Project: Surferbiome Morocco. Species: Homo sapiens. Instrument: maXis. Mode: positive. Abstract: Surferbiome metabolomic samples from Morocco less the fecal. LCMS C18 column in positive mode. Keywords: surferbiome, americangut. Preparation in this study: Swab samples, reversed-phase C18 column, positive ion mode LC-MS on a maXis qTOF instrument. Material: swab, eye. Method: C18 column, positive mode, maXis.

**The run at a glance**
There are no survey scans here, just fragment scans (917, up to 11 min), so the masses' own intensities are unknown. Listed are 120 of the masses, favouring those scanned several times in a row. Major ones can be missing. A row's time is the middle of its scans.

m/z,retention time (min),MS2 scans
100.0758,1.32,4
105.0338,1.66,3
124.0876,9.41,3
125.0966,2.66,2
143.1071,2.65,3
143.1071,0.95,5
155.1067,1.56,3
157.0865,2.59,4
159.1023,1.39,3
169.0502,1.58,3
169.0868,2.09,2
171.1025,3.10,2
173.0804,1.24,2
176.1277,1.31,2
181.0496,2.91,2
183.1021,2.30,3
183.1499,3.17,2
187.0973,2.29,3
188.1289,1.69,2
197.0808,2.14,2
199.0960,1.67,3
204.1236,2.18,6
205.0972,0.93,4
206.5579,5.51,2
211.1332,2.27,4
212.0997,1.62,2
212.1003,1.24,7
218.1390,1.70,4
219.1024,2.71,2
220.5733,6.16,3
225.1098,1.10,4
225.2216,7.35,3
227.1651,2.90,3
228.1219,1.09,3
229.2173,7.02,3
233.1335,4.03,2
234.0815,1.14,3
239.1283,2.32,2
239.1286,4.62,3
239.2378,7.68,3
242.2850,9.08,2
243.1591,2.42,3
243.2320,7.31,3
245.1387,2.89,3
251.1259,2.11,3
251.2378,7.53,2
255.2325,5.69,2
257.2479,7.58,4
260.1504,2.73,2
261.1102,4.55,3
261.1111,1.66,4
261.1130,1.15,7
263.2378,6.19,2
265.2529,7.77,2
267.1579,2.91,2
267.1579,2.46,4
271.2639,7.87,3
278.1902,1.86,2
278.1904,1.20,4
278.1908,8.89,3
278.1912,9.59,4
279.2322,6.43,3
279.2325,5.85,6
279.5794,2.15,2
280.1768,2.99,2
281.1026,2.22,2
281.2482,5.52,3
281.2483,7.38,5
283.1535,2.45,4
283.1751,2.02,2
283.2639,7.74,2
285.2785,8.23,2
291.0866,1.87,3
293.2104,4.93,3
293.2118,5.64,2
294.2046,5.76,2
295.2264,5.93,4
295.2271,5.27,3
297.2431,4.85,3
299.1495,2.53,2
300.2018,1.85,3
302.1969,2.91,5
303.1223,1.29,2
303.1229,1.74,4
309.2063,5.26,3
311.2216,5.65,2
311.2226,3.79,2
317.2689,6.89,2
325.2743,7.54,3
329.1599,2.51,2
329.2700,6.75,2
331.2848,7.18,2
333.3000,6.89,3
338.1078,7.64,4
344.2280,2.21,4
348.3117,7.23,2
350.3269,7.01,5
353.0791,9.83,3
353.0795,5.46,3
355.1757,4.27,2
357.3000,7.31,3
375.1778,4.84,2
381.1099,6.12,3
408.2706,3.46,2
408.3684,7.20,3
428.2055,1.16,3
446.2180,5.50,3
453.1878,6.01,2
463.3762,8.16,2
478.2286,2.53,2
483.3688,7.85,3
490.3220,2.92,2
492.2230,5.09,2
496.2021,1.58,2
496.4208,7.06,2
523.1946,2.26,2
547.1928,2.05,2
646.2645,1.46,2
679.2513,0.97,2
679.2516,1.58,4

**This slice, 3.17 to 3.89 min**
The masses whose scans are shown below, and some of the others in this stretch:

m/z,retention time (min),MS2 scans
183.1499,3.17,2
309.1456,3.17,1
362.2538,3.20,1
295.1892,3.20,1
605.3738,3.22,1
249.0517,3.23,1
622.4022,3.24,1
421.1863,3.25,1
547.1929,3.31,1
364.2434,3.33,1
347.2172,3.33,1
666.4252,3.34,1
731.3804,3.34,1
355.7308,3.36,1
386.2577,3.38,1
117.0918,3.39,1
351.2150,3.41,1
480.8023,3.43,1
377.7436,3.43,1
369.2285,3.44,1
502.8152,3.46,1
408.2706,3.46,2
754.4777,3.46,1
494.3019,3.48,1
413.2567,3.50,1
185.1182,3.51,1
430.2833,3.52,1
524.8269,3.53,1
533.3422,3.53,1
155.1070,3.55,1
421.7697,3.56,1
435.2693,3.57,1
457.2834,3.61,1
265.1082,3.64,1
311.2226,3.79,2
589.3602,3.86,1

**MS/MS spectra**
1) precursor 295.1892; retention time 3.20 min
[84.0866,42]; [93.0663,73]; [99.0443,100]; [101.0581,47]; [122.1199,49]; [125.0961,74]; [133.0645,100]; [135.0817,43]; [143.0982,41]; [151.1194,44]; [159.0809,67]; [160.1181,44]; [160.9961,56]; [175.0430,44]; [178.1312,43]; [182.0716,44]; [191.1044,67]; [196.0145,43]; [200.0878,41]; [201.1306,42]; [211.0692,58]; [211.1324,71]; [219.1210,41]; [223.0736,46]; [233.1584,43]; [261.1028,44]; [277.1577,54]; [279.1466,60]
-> Best ion formula, uncertain: C17H27O4+. This scan alone may not settle the call. Much of the strong signal is not assigned to this ion.

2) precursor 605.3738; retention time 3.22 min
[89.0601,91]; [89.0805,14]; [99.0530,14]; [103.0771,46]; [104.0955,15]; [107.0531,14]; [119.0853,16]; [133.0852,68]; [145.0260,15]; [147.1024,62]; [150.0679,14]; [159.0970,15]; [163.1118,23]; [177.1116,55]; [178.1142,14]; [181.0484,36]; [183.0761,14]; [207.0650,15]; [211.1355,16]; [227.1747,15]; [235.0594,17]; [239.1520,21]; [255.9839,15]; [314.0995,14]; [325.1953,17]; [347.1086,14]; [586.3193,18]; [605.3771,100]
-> Best ion formula, uncertain: C27H57O14+. Another ion of the same compound would help confirm this.

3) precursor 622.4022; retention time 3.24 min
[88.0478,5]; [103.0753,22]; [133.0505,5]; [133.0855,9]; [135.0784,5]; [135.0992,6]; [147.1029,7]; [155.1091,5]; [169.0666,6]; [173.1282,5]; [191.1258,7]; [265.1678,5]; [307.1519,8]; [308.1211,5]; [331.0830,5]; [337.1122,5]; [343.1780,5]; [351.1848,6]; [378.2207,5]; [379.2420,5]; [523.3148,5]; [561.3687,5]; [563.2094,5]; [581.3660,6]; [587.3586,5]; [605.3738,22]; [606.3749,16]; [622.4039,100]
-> Best ion formula, uncertain: C27H60NO14+. This scan alone may not settle the call.

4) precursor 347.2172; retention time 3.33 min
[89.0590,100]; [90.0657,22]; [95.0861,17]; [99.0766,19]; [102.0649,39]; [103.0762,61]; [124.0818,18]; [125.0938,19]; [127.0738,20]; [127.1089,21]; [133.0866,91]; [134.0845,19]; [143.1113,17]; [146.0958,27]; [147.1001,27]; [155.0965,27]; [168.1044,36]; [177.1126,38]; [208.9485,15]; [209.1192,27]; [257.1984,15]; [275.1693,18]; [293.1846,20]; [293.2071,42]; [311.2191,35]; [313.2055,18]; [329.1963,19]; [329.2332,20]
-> Losses from the precursor: 3 H2O to 293.1846. Small ions: 89.0590 C4H9O2+.

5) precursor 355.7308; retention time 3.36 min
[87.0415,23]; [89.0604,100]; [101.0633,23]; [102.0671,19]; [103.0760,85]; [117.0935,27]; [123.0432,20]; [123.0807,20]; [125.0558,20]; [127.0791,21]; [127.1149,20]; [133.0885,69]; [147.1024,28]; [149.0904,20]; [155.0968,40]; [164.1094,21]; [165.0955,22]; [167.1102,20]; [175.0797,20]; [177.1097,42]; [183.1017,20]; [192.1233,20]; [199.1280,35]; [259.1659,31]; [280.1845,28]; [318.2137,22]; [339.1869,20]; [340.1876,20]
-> Small ions: 117.0935 C6H13O2+, 89.0604 C4H9O2+.

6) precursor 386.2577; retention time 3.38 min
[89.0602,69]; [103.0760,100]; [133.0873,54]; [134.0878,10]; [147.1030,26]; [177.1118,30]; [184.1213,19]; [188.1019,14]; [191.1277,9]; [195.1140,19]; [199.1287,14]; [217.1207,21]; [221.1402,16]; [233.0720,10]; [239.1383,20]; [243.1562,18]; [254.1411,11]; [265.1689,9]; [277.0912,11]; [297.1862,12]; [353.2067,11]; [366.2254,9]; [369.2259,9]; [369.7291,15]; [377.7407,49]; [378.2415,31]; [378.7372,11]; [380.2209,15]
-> Best ion formula, uncertain: C20H36NO6+.
Peaks: m/z 297.1862 C20H25O2+; m/z 265.1689 C12H25O6+; m/z 254.1411 C13H20NO4+; m/z 221.1402 C10H21O5+; m/z 191.1277 C9H19O4+; m/z 177.1118 C8H17O4+; m/z 147.1030 C7H15O3+; m/z 133.0873 C6H13O3+; m/z 103.0760 C5H11O2+; m/z 89.0602 C4H9O2+

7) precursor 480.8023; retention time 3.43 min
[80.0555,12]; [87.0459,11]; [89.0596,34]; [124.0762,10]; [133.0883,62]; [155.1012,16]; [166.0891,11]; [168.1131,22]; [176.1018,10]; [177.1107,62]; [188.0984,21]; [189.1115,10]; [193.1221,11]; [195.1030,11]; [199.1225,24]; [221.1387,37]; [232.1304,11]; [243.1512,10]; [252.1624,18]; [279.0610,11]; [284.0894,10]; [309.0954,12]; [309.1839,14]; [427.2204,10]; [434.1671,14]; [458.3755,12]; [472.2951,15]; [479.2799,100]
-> Small ions: 89.0596 C4H9O2+, 87.0459 C4H7O2+.

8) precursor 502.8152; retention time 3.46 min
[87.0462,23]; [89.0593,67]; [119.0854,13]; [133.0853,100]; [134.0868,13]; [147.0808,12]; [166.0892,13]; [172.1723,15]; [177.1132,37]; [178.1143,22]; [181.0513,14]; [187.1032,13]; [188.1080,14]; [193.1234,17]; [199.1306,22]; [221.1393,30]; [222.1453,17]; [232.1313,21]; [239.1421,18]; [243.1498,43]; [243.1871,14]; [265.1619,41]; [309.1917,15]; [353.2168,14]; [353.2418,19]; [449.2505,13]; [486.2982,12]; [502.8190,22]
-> Small ions: 89.0593 C4H9O2+, 87.0462 C4H7O2+.

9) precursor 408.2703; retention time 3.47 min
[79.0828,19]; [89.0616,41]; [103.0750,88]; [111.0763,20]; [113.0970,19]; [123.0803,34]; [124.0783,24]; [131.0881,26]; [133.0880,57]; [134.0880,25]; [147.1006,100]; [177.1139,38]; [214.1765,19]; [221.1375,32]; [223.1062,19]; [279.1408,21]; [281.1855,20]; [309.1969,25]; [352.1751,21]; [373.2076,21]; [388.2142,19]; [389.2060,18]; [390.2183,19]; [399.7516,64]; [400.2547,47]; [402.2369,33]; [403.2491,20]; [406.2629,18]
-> Small ions: 124.0783 C7H10NO+, 89.0616 C4H9O2+.

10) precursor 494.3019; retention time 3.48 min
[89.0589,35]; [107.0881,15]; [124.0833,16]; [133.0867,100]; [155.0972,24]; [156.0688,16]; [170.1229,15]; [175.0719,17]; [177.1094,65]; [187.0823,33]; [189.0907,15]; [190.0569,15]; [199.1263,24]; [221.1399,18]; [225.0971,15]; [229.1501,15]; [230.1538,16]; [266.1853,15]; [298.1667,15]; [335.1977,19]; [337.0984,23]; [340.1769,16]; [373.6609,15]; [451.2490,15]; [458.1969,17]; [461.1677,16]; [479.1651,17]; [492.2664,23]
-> Small ions: 107.0881 C8H11+, 89.0589 C4H9O2+.

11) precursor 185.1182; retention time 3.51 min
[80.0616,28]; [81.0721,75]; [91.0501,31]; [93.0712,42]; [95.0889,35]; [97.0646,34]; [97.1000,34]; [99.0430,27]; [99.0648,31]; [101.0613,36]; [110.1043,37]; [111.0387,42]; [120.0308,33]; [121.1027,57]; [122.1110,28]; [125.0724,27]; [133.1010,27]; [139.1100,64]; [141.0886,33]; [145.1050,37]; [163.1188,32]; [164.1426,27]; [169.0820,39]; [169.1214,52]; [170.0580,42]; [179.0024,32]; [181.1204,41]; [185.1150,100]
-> Losses from the precursor: CH2O2 + H2O to 121.1027. Small ions: 121.1027 C9H13+, 93.0712 C7H9+, 81.0721 C6H9+.

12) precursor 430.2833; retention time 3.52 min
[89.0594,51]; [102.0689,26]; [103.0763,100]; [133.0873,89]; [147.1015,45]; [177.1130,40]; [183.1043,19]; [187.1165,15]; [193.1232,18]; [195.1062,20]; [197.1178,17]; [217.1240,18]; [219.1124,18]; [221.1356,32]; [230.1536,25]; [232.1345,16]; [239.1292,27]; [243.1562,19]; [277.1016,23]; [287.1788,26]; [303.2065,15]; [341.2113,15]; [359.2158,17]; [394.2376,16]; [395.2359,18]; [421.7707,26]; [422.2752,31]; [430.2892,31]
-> Small ions: 89.0594 C4H9O2+. Formula candidates: C22H40NO7+, score 0.30.

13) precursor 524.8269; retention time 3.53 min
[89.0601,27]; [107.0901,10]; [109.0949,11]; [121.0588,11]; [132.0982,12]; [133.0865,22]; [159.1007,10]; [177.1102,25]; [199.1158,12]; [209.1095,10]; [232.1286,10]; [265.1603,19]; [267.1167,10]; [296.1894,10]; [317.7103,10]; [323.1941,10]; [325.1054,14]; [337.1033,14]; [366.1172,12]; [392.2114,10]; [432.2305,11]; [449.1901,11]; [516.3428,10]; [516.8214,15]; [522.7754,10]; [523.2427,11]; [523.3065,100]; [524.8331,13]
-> Small ions: 89.0601 C4H9O2+.

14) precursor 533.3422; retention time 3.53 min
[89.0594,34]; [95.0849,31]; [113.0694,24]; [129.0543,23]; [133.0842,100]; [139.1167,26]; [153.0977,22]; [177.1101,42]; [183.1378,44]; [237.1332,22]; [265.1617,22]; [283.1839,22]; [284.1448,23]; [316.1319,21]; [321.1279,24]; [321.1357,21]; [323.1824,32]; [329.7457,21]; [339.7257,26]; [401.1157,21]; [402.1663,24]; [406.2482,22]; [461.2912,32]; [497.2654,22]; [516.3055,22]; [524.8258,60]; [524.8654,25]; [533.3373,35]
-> Small ions: 89.0594 C4H9O2+.

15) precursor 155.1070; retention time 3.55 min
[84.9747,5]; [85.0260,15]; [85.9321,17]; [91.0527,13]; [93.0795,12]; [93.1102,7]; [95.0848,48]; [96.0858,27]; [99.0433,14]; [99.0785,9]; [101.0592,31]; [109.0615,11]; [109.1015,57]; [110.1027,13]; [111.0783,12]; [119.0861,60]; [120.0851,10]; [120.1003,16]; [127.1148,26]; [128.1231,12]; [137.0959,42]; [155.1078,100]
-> Ion C9H15O2+, likely [M+H]+ of C9H14O2; structure open. Likely class: Lactones. This scan alone may not settle the call.
Peaks: m/z 155.1078 precursor; m/z 137.0959 C9H13O+ (H2O lost); m/z 119.0861 C9H11+ (2 H2O lost); m/z 109.1015 C8H13+ (CH2O2 lost); m/z 101.0592 C5H9O2+ (C4H6 lost); m/z 99.0433 C5H7O2+ (C4H8 lost); m/z 95.0848 C7H11+ (C2H4O2 lost)
Ranked candidates for C9H14O2 [M+H]+: Octahydrocoumarin, trans-(-)-, O=C1CCC2CCCCC2O1: 0.30; 5-pent-1-enyloxolan-2-one, CCCC=CC1CCC(=O)O1: 0.16; 5-(3-methylbut-1-enyl)oxolan-2-one, CC(C)C=CC1CCC(=O)O1: 0.04; 5-(2,2-dimethylcyclopropyl)oxolan-2-one, CC1(C)CC1C1CCC(=O)O1: 0.03; other: 0.47

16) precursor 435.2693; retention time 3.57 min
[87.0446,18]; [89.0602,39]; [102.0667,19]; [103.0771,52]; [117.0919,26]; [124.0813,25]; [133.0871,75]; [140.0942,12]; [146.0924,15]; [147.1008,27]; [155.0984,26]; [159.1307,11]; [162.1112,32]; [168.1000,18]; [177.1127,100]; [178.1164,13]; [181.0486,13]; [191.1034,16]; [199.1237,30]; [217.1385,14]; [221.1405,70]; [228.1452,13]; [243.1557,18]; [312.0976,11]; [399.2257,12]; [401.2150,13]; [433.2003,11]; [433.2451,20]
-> Small ions: 146.0924 C5H12N3O2+, 89.0602 C4H9O2+, 87.0446 C4H7O2+.

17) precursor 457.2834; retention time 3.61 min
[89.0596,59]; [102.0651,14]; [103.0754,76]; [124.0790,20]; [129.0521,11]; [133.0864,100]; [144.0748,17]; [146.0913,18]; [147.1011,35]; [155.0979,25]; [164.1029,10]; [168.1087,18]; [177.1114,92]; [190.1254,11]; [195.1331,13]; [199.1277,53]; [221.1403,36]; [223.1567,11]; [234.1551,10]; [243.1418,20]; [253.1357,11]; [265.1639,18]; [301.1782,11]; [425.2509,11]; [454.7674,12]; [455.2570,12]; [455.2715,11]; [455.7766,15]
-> Best ion formula, uncertain: C24H41O8+.

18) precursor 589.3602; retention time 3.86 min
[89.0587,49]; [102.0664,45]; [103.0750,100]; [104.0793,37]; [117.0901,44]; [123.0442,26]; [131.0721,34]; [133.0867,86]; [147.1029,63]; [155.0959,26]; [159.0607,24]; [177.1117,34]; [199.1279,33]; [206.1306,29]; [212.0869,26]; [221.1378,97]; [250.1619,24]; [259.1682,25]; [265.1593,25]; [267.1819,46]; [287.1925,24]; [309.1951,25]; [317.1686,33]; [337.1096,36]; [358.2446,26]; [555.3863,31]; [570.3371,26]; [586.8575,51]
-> No annotation.

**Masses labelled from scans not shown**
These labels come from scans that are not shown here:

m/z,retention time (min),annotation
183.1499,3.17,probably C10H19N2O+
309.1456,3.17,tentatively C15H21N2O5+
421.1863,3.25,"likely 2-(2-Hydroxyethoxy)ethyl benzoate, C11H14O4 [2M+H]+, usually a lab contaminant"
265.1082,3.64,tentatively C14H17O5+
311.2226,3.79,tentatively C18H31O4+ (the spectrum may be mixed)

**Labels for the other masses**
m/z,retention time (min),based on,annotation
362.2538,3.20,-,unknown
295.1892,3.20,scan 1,tentatively C17H27O4+ (the spectrum may be mixed)
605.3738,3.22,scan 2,tentatively C27H57O14+
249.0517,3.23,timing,"probably [M+K]+ of the molecule that gives 421.1863 (likely 2-(2-Hydroxyethoxy)ethyl benzoate), usually a lab contaminant"
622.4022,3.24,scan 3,tentatively C27H60NO14+
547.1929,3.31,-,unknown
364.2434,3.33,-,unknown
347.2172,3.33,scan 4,unknown
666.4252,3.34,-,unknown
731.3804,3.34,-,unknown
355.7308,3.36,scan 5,unknown
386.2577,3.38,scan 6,tentatively C20H36NO6+
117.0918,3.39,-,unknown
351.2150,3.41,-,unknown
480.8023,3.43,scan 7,unknown
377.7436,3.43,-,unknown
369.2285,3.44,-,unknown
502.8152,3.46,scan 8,unknown
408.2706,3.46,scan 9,unknown
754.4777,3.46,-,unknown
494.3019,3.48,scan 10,unknown
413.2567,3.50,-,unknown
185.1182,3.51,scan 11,unknown
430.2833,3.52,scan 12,unknown
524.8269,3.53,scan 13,unknown
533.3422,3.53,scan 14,unknown
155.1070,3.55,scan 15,probably C9H14O2 [M+H]+
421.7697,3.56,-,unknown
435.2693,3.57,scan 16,unknown
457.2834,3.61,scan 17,tentatively C24H41O8+
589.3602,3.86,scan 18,unknown

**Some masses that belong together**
- At 3.25 min, 2 masses probably come from one molecule, likely 2-(2-Hydroxyethoxy)ethyl benzoate (C11H14O4), usually a lab contaminant: 421.1863 [2M+H]+ and 249.0517 [M+K]+.